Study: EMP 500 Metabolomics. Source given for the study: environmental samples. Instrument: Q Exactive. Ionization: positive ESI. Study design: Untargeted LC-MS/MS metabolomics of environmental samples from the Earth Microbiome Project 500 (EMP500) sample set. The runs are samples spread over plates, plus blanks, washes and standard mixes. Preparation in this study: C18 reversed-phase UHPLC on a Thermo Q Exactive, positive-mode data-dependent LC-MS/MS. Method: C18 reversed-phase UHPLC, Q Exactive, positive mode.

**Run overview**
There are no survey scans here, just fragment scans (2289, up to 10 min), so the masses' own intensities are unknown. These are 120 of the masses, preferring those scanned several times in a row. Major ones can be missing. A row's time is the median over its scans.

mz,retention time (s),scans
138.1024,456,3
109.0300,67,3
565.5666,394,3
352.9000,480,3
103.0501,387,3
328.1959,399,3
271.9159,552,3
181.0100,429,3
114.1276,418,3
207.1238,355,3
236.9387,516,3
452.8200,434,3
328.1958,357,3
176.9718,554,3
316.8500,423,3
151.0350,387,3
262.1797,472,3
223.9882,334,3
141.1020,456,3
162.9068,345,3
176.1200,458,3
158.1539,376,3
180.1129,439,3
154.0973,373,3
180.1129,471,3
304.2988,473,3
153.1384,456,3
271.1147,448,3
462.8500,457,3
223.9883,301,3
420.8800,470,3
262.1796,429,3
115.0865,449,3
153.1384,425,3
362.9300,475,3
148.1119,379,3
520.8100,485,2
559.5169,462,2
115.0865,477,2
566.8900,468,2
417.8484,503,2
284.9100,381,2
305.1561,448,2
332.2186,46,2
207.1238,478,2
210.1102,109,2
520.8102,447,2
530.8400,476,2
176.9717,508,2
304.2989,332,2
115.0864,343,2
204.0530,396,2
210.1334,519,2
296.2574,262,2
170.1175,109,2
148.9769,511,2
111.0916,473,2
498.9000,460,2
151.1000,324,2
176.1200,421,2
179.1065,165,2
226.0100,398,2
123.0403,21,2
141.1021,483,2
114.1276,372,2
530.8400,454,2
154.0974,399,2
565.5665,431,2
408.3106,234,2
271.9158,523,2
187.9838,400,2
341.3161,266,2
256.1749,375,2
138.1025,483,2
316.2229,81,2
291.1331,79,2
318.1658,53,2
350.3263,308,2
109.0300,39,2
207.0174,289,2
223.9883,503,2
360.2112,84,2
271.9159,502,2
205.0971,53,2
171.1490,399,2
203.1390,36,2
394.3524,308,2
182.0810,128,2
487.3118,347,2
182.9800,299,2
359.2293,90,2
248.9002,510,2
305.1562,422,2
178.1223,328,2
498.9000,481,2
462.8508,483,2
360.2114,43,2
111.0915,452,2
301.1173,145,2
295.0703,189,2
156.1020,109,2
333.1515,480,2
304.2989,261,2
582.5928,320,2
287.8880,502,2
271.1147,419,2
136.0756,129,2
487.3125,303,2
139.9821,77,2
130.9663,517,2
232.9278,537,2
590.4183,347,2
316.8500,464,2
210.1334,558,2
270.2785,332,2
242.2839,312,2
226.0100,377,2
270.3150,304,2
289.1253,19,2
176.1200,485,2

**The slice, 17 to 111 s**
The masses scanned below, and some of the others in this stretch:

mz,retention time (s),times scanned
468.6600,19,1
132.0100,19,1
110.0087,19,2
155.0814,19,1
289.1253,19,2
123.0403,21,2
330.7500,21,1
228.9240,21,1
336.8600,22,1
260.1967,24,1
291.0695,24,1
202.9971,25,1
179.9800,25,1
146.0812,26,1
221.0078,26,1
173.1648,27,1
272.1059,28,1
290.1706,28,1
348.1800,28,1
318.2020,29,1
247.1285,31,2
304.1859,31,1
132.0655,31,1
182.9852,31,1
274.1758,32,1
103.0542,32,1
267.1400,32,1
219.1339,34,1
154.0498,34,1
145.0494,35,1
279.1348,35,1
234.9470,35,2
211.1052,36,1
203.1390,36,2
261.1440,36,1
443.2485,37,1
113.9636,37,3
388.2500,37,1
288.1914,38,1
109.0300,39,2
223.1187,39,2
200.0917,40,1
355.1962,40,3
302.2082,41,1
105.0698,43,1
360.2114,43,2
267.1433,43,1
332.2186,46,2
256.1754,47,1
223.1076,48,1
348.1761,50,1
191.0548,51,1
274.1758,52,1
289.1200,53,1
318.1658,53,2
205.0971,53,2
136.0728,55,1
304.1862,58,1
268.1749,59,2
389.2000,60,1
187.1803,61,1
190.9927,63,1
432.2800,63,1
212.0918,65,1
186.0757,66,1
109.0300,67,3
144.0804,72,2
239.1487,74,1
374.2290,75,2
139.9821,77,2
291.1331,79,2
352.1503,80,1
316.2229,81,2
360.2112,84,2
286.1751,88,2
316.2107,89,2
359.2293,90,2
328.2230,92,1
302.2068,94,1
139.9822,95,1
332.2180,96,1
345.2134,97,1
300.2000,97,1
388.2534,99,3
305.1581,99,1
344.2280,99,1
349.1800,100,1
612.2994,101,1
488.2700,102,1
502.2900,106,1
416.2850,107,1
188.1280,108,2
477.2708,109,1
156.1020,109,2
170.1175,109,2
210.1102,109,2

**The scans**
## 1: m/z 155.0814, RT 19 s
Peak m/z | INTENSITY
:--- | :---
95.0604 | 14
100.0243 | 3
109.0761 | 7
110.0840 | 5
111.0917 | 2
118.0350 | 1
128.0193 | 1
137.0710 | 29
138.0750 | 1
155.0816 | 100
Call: Ion C7H11N2O2+, likely [M+H]+ of C7H10N2O2; structure open.
Chance of each structure for C7H10N2O2 [M+H]+: 3-(1-methylimidazol-4-yl)propanoic acid, Cn1cnc(CCC(=O)O)c1, p=0.10; other, p=0.90
Assigned peaks: 155.0816 = precursor; 137.0710 = C7H9N2O+ loss of H2O; 111.0917 = C6H11N2+ loss of CO2; 109.0761 = C6H9N2+ loss of CH2O2; 95.0604 = C5H7N2+ loss of C2H4O2

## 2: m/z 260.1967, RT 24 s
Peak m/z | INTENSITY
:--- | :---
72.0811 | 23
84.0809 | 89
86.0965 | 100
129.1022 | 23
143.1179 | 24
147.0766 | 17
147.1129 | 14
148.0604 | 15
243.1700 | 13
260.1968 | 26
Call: Ion C12H26N3O3+, likely [M+H]+ of C12H25N3O3; structure open. Likely class: Carboxylic acids and derivatives.
Chance of each structure for C12H25N3O3 [M+H]+: isoleucyl-lysine, CCC(C)C(N)C(=O)NC(CCCCN)C(=O)O, p=0.17; leucyllysine, CC(C)CC(N)C(=O)NC(CCCCN)C(=O)O, p=0.10; H-Lys-Leu-OH, CC(C)CC(NC(=O)C(N)CCCCN)C(=O)O, p=0.04; Lysyl-Isoleucine, CCC(C)C(NC(=O)C(N)CCCCN)C(=O)O, p=0.04; other, p=0.65
Assigned peaks: 260.1968 = precursor; 243.1700 = C12H23N2O3+ loss of NH3; 147.1129 = C6H15N2O2+ loss of C6H11NO; 147.0766 = C5H11N2O3+ loss of C7H15N; 143.1179 = C7H15N2O+ loss of C5H11NO2; 129.1022 = C6H13N2O+ loss of C6H13NO2; 86.0965 = C5H12N+ loss of C7H14N2O3; 84.0809 = C5H10N+ loss of C7H16N2O3; 72.0811 = C4H10N+ loss of C8H16N2O3

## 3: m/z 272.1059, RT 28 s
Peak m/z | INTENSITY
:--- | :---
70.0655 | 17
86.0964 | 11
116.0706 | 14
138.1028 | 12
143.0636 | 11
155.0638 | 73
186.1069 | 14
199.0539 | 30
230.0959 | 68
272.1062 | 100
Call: Precursor loses C2H2O to 230.0959, C3H2O3 to 186.1069, C5H7NO3 to 143.0636. Formula candidates: C11H18N3O3S+ 0.63. The first would be C11H17N3O3S as [M+H]+. If C11H18N3O3S+: fragment formulas: 230.0959 C9H16N3O2S+, 199.0539 C8H11N2O2S+, 155.0638 C7H11N2S+, 143.0636 C6H11N2S+, 138.1028 C7H12N3+, 116.0706 C5H10NO2+, 86.0964 C5H12N+, 70.0655 C4H8N+. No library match.

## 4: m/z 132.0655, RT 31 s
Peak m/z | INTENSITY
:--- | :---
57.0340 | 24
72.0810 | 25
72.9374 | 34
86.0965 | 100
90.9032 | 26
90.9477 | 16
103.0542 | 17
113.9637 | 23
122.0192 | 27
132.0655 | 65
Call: Best ion formula, uncertain: C5H10NO3+. Much of the strong signal is not assigned to this ion.

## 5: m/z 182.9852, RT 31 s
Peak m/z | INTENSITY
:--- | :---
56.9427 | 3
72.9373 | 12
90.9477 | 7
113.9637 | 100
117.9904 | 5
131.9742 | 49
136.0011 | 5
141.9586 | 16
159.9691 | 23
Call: Reads as inorganic or metal-containing ion.

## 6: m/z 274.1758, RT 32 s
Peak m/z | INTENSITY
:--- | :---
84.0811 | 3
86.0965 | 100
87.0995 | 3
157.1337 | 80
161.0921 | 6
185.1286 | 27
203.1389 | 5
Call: Ion C12H24N3O4+, likely [M+H]+ of C12H23N3O4; structure open. Likely class: Polypeptides.
Chance of each structure for C12H23N3O4 [M+H]+: Leu-Ala-Ala, CC(C)CC(N)C(=O)NC(C)C(=O)NC(C)C(=O)O, p=0.27; Ile-Ala-Ala, CCC(C)C(N)C(=O)NC(C)C(=O)NC(C)C(=O)O, p=0.11; Ala-Ile-Ala, CCC(C)C(NC(=O)C(C)N)C(=O)NC(C)C(=O)O, p=0.06; Ala-Leu-Ala, CC(C)CC(NC(=O)C(C)N)C(=O)NC(C)C(=O)O, p=0.04; other, p=0.52
Assigned peaks: 203.1389 = C9H19N2O3+ loss of C3H5NO; 185.1286 = C9H17N2O2+ loss of C3H7NO2; 161.0921 = C6H13N2O3+ loss of C6H11NO; 157.1337 = C8H17N2O+ loss of C4H7NO3; 86.0965 = C5H12N+ loss of C7H12N2O4

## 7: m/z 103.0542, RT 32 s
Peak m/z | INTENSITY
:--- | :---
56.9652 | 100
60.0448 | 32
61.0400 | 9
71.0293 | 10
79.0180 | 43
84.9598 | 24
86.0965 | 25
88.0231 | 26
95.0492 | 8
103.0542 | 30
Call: Formula: undetermined. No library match.

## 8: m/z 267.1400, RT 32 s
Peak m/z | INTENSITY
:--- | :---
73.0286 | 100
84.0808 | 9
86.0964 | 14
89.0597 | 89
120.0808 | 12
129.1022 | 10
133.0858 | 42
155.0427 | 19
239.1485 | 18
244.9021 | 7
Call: Small ions: 89.0597 C4H9O2+, 73.0286 C3H5O2+. Commonly read as 89.0597 (polyethylene glycol unit), though other structures fit. Formula: undetermined. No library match.

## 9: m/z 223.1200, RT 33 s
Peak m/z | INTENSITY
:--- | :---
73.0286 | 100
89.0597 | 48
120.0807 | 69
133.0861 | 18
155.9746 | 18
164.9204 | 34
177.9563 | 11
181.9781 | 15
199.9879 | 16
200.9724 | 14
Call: Small ions: 120.0807 C8H10N+, 89.0597 C4H9O2+, 73.0286 C3H5O2+. Commonly read as 120.0807 (phenylalanine immonium), 89.0597 (polyethylene glycol unit), though other structures fit. Formula: undetermined. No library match.

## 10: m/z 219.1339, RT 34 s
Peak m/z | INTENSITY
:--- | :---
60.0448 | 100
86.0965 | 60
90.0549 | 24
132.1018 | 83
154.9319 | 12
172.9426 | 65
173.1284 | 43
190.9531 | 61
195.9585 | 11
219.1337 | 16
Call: [M+H]+ of C9H18N2O4; a weak lead is Serylleucine, CC(C)CC(NC(=O)C(N)CO)C(=O)O or something close to it. Likely class: Carboxylic acids and derivatives.
Assigned peaks: 219.1337 = precursor; 173.1284 = C8H17N2O2+ loss of CH2O2; 132.1018 = C6H14NO2+ loss of C3H5NO2; 90.0549 = C3H8NO2+ loss of C6H11NO2; 86.0965 = C5H12N+ loss of C4H7NO4; 60.0448 = C2H6NO+ loss of C7H13NO3

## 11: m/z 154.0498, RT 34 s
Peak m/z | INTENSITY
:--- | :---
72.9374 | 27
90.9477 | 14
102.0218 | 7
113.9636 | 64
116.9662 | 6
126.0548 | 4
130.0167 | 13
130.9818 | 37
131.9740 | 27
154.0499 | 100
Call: Reads as inorganic or metal-containing ion.

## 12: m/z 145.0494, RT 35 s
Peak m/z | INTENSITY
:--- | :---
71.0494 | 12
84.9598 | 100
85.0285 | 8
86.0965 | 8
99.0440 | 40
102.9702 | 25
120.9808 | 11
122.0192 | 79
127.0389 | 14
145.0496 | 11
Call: Best ion formula, uncertain: C6H9O4+. Much of the strong signal is not assigned to this ion.

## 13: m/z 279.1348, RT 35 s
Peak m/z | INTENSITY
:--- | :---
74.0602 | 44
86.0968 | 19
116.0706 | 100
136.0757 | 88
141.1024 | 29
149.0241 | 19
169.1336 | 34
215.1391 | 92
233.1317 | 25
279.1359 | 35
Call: Ion C14H19N2O4+, likely [M+H]+ of C14H18N2O4; structure open.
Assigned peaks: 279.1359 = precursor; 149.0241 = C8H5O3+ loss of C6H14N2O; 141.1024 = C7H13N2O+ loss of C7H6O3; 136.0757 = C8H10NO+ loss of C6H9NO3; 116.0706 = C5H10NO2+ loss of C9H9NO2; 86.0968 = C5H12N+ loss of C9H7NO4; 74.0602 = C3H8NO+

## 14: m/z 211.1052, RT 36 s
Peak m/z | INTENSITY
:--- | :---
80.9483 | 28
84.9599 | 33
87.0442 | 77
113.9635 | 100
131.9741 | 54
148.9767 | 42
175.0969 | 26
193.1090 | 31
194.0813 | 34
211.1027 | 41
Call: The ion is C8H16N2NaO3+. Another ion of the same compound would help confirm this. Much of the strong signal is not assigned to this ion.

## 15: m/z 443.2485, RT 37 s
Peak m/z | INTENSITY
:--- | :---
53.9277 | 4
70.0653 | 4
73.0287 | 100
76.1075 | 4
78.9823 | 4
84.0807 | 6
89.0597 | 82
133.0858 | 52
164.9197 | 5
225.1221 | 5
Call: Ion C19H39O11+, likely [M+H]+ of C19H38O11; structure open.
Chance of each structure for C19H38O11 [M+H]+: O=COCCOCCOCCOCCOCCOCCOCCOCCOCCO (in silico), p=0.17; O=C(O)CCOCCOCCOCCOCCOCCOCCOCCOCCO, p=0.05; other, p=0.78
Assigned peaks: 133.0858 = C6H13O3+; 89.0597 = C4H9O2+; 73.0287 = C3H5O2+

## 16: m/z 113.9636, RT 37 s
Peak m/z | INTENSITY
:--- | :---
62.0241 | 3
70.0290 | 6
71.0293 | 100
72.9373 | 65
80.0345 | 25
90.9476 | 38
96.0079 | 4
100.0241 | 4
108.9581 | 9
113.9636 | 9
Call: Reads as iron adduct ion (FeC2H4NO+). This scan alone may not settle the call.

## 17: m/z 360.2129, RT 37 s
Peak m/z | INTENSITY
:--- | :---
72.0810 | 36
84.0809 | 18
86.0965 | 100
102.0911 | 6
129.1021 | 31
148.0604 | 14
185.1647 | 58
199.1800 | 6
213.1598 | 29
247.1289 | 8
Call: Ion C16H30N3O6+, likely [M+H]+ of C16H29N3O6; structure open. Likely class: Polypeptides.
Chance of each structure for C16H29N3O6 [M+H]+: Leu-Val-Glu, CC(C)CC(N)C(=O)NC(C(=O)NC(CCC(=O)O)C(=O)O)C(C)C, p=0.18; Ile-Val-Glu, CCC(C)C(N)C(=O)NC(C(=O)NC(CCC(=O)O)C(=O)O)C(C)C, p=0.09; Val-Leu-Glu, CC(C)CC(NC(=O)C(N)C(C)C)C(=O)NC(CCC(=O)O)C(=O)O, p=0.04; other, p=0.69
Assigned peaks: 247.1289 = C10H19N2O5+ loss of C6H11NO; 213.1598 = C11H21N2O2+ loss of C5H9NO4; 199.1800 = C11H23N2O+ loss of C5H7NO5; 185.1647 = C10H21N2O+ loss of C6H9NO5; 148.0604 = C5H10NO4+; 129.1021 = C6H13N2O+; 102.0911 = C5H12NO+; 86.0965 = C5H12N+; 84.0809 = C5H10N+; 72.0810 = C4H10N+

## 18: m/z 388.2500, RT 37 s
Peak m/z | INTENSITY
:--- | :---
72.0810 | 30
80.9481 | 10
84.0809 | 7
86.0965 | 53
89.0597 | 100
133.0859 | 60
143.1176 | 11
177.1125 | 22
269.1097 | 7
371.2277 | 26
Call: Small ions: 143.1176 C7H15N2O+, 133.0859 C6H13O3+, 89.0597 C4H9O2+, 86.0965 C5H12N+, 84.0809 C5H10N+, 72.0810 C4H10N+. Commonly read as 133.0859 (polyethylene glycol unit), 89.0597 (polyethylene glycol unit), 86.0965 (leucine or isoleucine immonium), though other structures fit. Formula candidates: C20H38NO4S+ 0.17. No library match.

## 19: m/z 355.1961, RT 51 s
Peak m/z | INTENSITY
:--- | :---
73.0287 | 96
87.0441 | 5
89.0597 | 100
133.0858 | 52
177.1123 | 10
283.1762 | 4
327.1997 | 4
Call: Ion C15H31O9+, likely [M+H]+ of C15H30O9; structure open. Likely class: Carboxylic acids and derivatives.
Chance of each structure for C15H30O9 [M+H]+: O=COCCOCCOCCOCCOCCOCCOCCO (in silico), p=0.22; other, p=0.78
Assigned peaks: 177.1123 = C8H17O4+ loss of C7H14O5; 133.0858 = C6H13O3+; 89.0597 = C4H9O2+; 87.0441 = C4H7O2+; 73.0287 = C3H5O2+

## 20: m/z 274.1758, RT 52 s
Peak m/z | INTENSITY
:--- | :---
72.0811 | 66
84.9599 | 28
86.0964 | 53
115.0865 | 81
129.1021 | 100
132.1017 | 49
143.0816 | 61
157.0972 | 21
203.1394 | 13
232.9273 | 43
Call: Ion C12H24N3O4+, likely [M+H]+ of C12H23N3O4; structure open.
Assigned peaks: 203.1394 = C9H19N2O3+ loss of C3H5NO; 157.0972 = C7H13N2O2+ loss of C5H11NO2; 143.0816 = C6H11N2O2+ loss of C6H13NO2; 132.1017 = C6H14NO2+ loss of C6H10N2O2; 129.1021 = C6H13N2O+ loss of C6H11NO3; 115.0865 = C5H11N2O+ loss of C7H13NO3; 86.0964 = C5H12N+ loss of C7H12N2O4; 72.0811 = C4H10N+

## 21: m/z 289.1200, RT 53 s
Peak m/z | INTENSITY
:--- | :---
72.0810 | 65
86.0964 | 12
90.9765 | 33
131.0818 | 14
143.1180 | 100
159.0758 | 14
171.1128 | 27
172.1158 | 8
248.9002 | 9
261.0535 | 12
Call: Small ions: 171.1128 C8H15N2O2+, 159.0758 C6H11N2O3+, 143.1180 C7H15N2O+, 131.0818 C5H11N2O2+, 86.0964 C5H12N+, 72.0810 C4H10N+. Formula: undetermined. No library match.

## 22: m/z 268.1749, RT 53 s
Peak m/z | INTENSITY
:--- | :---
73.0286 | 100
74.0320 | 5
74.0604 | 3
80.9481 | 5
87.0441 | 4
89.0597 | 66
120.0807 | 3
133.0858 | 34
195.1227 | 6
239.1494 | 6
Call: Ion C11H26NO6+, likely [M+NH4]+ of C11H22O6; structure open.
Chance of each structure for C11H22O6 [M+NH4]+: CCOCCOCCOCCOCCOC=O (in silico), p=0.10; 3-[2-[2-[2-(2-hydroxyethoxy)ethoxy]ethoxy]ethoxy]propanal, O=CCCOCCOCCOCCOCCO, p=0.09; 2-[2-[2-[2-(oxiran-2-ylmethoxy)ethoxy]ethoxy]ethoxy]ethanol, OCCOCCOCCOCCOCC1CO1, p=0.04; other, p=0.77
Assigned peaks: 239.1494 = C10H23O6+ loss of CH3N; 195.1227 = C8H19O5+ loss of C3H7NO; 133.0858 = C6H13O3+ loss of C5H13NO3; 89.0597 = C4H9O2+ loss of C7H17NO4; 87.0441 = C4H7O2+; 73.0286 = C3H5O2+

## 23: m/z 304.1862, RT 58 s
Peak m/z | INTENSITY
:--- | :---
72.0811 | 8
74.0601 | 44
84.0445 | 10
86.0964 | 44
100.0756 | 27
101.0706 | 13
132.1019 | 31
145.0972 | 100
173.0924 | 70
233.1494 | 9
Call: Ion C13H26N3O5+, likely [M+H]+ of C13H25N3O5; structure open. Likely class: Polypeptides.
Chance of each structure for C13H25N3O5 [M+H]+: Ala-Thr-Leu, CC(C)CC(NC(=O)C(NC(=O)C(C)N)C(C)O)C(=O)O, p=0.10; Thr-Ala-Leu, CC(C)CC(NC(=O)C(C)NC(=O)C(N)C(C)O)C(=O)O, p=0.06; Ala-Thr-Ile, CCC(C)C(NC(=O)C(NC(=O)C(C)N)C(C)O)C(=O)O, p=0.04; other, p=0.80
Assigned peaks: 233.1494 = C10H21N2O4+ loss of C3H5NO; 173.0924 = C7H13N2O3+ loss of C6H13NO2; 145.0972 = C6H13N2O2+ loss of C7H13NO3; 132.1019 = C6H14NO2+ loss of C7H12N2O3; 101.0706 = C4H9N2O+; 100.0756 = C5H10NO+; 86.0964 = C5H12N+; 84.0445 = C4H6NO+; 74.0601 = C3H8NO+; 72.0811 = C4H10N+

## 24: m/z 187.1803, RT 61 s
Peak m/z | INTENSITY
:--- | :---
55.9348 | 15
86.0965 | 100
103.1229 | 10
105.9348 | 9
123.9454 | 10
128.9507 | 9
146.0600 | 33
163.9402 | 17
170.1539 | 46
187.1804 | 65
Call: Ion C10H23N2O+, likely [M+H]+ of C10H22N2O; structure open. Likely class: Carboximidic acids and derivatives.
Assigned peaks: 187.1804 = precursor; 170.1539 = C10H20NO+ loss of NH3; 103.1229 = C5H15N2+ loss of C5H8O; 86.0965 = C5H12N+ loss of C5H11NO

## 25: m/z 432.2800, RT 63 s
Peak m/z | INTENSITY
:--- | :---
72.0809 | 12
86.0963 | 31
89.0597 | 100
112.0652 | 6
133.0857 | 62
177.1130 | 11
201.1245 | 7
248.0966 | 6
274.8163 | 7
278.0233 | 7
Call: The ion is C18H42NO10+. Likely class: Organooxygen compounds.
Assigned peaks: 177.1130 = C8H17O4+; 133.0857 = C6H13O3+; 89.0597 = C4H9O2+

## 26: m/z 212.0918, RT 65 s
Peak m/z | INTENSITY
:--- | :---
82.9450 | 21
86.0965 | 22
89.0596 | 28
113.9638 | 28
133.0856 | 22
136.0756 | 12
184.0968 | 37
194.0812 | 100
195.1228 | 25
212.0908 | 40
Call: The ion is C10H14NO4+.
Chance of each structure for C10H13NO4 [M+H]+: 4-[2-formyl-5-(hydroxymethyl)pyrrol-1-yl]butanoic acid, O=Cc1ccc(CO)n1CCCC(=O)O, p=0.11; Makomotine D, COC(=O)C(C)n1c(C=O)ccc1CO, p=0.05; 2-(hydroxymethyl)-5-pyridin-4-yloxolane-3,4-diol, OCC1OC(c2ccncc2)C(O)C1O, p=0.04; 2-[2-formyl-5-(hydroxymethyl)pyrrol-1-yl]butanoic acid, CCC(C(=O)O)n1c(C=O)ccc1CO, p=0.03; other, p=0.77
Assigned peaks: 212.0908 = precursor; 194.0812 = C10H12NO3+ loss of H2O; 184.0968 = C9H14NO3+ loss of CO; 136.0756 = C8H10NO+ loss of C2H4O3; 89.0596 = C4H9O2+ loss of C6H5NO2

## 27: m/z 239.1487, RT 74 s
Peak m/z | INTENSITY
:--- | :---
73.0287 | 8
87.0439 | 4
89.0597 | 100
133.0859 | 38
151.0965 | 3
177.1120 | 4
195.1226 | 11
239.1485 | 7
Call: The ion is C10H23O6+. Likely class: Organooxygen compounds. Possibly formed in the source.
Assigned peaks: 239.1485 = precursor; 195.1226 = C8H19O5+ loss of C2H4O; 133.0859 = C6H13O3+ loss of C4H10O3; 89.0597 = C4H9O2+ loss of C6H14O4; 73.0287 = C3H5O2+

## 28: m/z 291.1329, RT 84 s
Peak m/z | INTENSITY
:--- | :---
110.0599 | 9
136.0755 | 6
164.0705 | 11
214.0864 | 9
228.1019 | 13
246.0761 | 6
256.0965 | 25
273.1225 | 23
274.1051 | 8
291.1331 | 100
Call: Ion C15H19N2O4+, likely [M+H]+ of C15H18N2O4; structure open.
Assigned peaks: 291.1331 = precursor; 273.1225 = C15H17N2O3+ loss of H2O; 256.0965 = C15H14NO3+ loss of H2O + NH3; 246.0761 = C13H12NO4+ loss of C2H7N; 228.1019 = C14H14NO2+ loss of CH5NO2; 214.0864 = C13H12NO2+ loss of C2H7NO2; 164.0705 = C9H10NO2+ loss of C6H9NO2; 136.0755 = C8H10NO+ loss of C7H9NO3; 110.0599 = C6H8NO+ loss of C9H11NO3

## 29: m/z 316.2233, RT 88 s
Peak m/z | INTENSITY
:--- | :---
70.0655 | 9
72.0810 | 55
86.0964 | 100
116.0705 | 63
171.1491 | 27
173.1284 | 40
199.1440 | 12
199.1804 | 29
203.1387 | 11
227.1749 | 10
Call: Ion C15H30N3O4+, likely [M+H]+ of C15H29N3O4; structure open.
Assigned peaks: 227.1749 = C12H23N2O2+ loss of C3H7NO2; 203.1387 = C9H19N2O3+ loss of C6H11NO; 199.1804 = C11H23N2O+ loss of C4H7NO3; 199.1440 = C10H19N2O2+ loss of C5H11NO2; 173.1284 = C8H17N2O2+ loss of C7H13NO2; 171.1491 = C9H19N2O+ loss of C6H11NO3; 116.0705 = C5H10NO2+; 86.0964 = C5H12N+; 72.0810 = C4H10N+; 70.0655 = C4H8N+

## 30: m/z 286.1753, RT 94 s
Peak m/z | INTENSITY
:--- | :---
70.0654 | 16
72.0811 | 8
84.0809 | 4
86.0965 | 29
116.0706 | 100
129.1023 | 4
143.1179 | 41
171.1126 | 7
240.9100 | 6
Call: Ion C13H24N3O4+, likely [M+H]+ of C13H23N3O4; structure open. Likely class: Carboxylic acids and derivatives.
Chance of each structure for C13H23N3O4 [M+H]+: Ala-Val-Pro, CC(N)C(=O)NC(C(=O)N1CCCC1C(=O)O)C(C)C, p=0.50; Val-Ala-Pro, CC(NC(=O)C(N)C(C)C)C(=O)N1CCCC1C(=O)O, p=0.04; CC(C)CC(N)C(=O)NCC(=O)N1CCCC1C(=O)O, p=0.04; other, p=0.42
Assigned peaks: 171.1126 = C8H15N2O2+ loss of C5H9NO2; 143.1179 = C7H15N2O+ loss of C6H9NO3; 116.0706 = C5H10NO2+ loss of C8H14N2O2; 86.0965 = C5H12N+; 72.0811 = C4H10N+; 70.0654 = C4H8N+

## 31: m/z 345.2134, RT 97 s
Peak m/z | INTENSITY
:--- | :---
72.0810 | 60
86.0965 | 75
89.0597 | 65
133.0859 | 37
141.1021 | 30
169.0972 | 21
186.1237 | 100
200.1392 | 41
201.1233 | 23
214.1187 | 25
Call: Ion C15H29N4O5+, likely [M+H]+ of C15H28N4O5; structure open.
Assigned peaks: 214.1187 = C9H16N3O3+ loss of C6H13NO2; 201.1233 = C9H17N2O3+ loss of C6H12N2O2; 200.1392 = C9H18N3O2+ loss of C6H11NO3; 186.1237 = C8H16N3O2+ loss of C7H13NO3; 169.0972 = C8H13N2O2+ loss of C7H16N2O3; 141.1021 = C7H13N2O+; 133.0859 = C6H13O3+; 89.0597 = C4H9O2+; 86.0965 = C5H12N+; 72.0810 = C4H10N+

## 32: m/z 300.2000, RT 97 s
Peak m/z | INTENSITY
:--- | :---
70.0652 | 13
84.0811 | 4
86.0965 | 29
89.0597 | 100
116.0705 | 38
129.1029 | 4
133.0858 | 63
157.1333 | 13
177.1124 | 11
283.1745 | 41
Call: The ion is C12H30NO7+.
Assigned peaks: 283.1745 = C12H27O7+ loss of NH3; 133.0858 = C6H13O3+; 89.0597 = C4H9O2+

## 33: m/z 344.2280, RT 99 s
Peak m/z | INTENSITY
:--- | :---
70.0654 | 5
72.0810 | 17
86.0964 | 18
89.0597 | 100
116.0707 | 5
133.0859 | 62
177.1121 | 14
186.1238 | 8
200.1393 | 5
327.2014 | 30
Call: Best structure, with high confidence: heptaethylene glycol, OCCOCCOCCOCCOCCOCCOCCO (C14H30O8, [M+NH4]+). Likely class: Organooxygen compounds.
Chance of each structure for C14H30O8 [M+NH4]+: heptaethylene glycol, OCCOCCOCCOCCOCCOCCOCCO, p=0.94; other, p=0.06
Assigned peaks: 327.2014 = C14H31O8+ loss of NH3; 177.1121 = C8H17O4+; 133.0859 = C6H13O3+; 89.0597 = C4H9O2+

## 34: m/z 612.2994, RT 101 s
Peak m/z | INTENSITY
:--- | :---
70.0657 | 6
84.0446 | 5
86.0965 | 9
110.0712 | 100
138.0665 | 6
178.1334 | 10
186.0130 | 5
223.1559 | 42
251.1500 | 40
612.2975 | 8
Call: Small ions: 110.0712 C5H8N3+, 86.0965 C5H12N+, 84.0446 C4H6NO+, 70.0657 C4H8N+. Commonly read as 110.0712 (histidine immonium), though other structures fit. Formula: undetermined. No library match.

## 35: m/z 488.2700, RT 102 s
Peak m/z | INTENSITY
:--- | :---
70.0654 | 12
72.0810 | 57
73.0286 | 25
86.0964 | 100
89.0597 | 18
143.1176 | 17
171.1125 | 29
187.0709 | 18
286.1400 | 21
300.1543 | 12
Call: Ion C21H38N5O8+, likely [M+H]+ of C21H37N5O8; structure open.
Assigned peaks: 300.1543 = C13H22N3O5+ loss of C8H16N2O3; 286.1400 = C12H20N3O5+; 187.0709 = C7H11N2O4+; 171.1125 = C8H15N2O2+; 143.1176 = C7H15N2O+; 89.0597 = C4H9O2+; 86.0964 = C5H12N+; 73.0286 = C3H5O2+; 72.0810 = C4H10N+; 70.0654 = C4H8N+

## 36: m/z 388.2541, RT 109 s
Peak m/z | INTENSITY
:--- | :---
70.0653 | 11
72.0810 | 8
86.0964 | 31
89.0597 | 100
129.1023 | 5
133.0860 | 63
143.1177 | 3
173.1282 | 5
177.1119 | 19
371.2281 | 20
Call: The ion is C16H38NO9+. Likely class: Organooxygen compounds.
Assigned peaks: 371.2281 = C16H35O9+ loss of NH3; 177.1119 = C8H17O4+; 133.0860 = C6H13O3+; 89.0597 = C4H9O2+

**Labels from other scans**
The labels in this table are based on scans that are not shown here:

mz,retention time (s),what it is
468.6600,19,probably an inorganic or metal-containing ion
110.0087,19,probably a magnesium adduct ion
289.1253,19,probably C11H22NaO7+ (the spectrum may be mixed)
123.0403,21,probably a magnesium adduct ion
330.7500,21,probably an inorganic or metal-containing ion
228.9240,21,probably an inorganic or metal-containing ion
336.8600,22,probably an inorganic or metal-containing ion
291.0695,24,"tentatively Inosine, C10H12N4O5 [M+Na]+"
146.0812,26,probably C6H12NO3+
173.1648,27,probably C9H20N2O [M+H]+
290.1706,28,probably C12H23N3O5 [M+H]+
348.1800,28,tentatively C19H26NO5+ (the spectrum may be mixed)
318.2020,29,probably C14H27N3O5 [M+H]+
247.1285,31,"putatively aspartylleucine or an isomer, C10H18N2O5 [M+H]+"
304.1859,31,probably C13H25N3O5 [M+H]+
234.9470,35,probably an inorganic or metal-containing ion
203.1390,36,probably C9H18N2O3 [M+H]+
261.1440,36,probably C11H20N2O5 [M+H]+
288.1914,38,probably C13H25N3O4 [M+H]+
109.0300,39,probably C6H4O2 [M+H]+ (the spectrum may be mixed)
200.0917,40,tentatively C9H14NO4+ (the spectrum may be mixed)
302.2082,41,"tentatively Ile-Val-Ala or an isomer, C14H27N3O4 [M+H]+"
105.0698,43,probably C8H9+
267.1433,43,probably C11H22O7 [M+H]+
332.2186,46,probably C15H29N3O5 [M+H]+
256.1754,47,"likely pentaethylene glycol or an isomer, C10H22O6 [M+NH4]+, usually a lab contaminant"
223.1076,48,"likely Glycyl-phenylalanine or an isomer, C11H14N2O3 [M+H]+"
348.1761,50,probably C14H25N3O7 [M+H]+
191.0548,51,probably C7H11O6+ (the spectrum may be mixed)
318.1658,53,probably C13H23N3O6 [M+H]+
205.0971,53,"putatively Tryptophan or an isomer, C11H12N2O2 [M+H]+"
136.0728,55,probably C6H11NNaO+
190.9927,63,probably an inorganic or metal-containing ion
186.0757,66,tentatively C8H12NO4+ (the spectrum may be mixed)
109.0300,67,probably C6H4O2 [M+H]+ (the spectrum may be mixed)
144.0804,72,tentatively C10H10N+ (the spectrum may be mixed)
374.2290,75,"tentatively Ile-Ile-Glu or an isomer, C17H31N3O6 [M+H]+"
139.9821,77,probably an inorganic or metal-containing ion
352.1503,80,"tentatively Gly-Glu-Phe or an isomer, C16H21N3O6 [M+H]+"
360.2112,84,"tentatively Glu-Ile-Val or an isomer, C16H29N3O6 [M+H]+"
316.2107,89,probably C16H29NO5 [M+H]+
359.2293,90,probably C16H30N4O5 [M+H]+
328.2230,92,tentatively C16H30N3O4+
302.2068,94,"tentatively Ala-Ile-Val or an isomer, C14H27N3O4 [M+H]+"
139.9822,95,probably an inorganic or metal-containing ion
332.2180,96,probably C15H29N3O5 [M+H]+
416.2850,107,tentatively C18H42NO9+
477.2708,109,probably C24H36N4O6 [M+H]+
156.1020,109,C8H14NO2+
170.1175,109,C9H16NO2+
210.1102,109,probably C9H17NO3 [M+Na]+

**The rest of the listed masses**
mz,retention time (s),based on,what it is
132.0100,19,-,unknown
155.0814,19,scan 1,probably C7H10N2O2 [M+H]+
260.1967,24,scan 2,probably C12H25N3O3 [M+H]+
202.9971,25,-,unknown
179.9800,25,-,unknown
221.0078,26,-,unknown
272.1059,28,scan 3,unknown
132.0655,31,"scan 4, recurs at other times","tentatively C5H10NO3+ (the spectrum may be mixed) (perhaps background, or a peak's tail)"
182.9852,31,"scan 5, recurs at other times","probably an inorganic or metal-containing ion (perhaps background, or a peak's tail)"
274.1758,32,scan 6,probably C12H23N3O4 [M+H]+
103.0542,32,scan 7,unknown
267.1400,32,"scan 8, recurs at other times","unknown (perhaps background, or a peak's tail)"
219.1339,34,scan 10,"tentatively Serylleucine or an isomer, C9H18N2O4 [M+H]+"
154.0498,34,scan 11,probably an inorganic or metal-containing ion
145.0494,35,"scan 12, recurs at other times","tentatively C6H9O4+ (the spectrum may be mixed) (perhaps background, or a peak's tail)"
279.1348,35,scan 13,probably C14H18N2O4 [M+H]+
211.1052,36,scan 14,probably C8H16N2NaO3+ (the spectrum may be mixed)
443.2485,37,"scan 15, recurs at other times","probably C19H38O11 [M+H]+ (perhaps background, or a peak's tail)"
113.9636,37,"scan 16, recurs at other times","probably an iron adduct ion (perhaps background, or a peak's tail)"
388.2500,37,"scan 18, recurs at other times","unknown (perhaps background, or a peak's tail)"
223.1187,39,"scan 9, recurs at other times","unknown (perhaps background, or a peak's tail)"
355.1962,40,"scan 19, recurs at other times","probably C15H30O9 [M+H]+ (perhaps background, or a peak's tail)"
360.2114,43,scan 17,probably C16H29N3O6 [M+H]+
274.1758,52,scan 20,probably C12H23N3O4 [M+H]+
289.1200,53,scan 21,unknown
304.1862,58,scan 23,probably C13H25N3O5 [M+H]+
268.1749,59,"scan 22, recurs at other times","probably C11H22O6 [M+NH4]+ (perhaps background, or a peak's tail)"
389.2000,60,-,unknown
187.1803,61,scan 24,probably C10H22N2O [M+H]+
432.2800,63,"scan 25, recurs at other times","C18H42NO10+ (perhaps background, or a peak's tail)"
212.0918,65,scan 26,C10H14NO4+
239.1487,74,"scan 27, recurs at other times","C10H23O6+ (perhaps background, or a peak's tail)"
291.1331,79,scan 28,probably C15H18N2O4 [M+H]+
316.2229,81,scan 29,probably C15H29N3O4 [M+H]+
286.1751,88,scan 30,probably C13H23N3O4 [M+H]+
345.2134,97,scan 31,probably C15H28N4O5 [M+H]+
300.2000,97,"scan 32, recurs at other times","C12H30NO7+ (perhaps background, or a peak's tail)"
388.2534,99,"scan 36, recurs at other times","C16H38NO9+ (perhaps background, or a peak's tail)"
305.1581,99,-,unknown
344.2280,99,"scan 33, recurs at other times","heptaethylene glycol, C14H30O8 [M+NH4]+, usually a lab contaminant (perhaps background, or a peak's tail)"
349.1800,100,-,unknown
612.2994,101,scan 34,unknown
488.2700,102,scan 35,probably C21H37N5O8 [M+H]+
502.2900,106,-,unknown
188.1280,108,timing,probably [M+H]+ of the molecule that gives 210.1102 (C9H17NO3)

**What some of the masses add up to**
- At 109 s, 2 masses probably come from one molecule, C9H17NO3: 210.1102 [M+Na]+ and 188.1280 [M+H]+.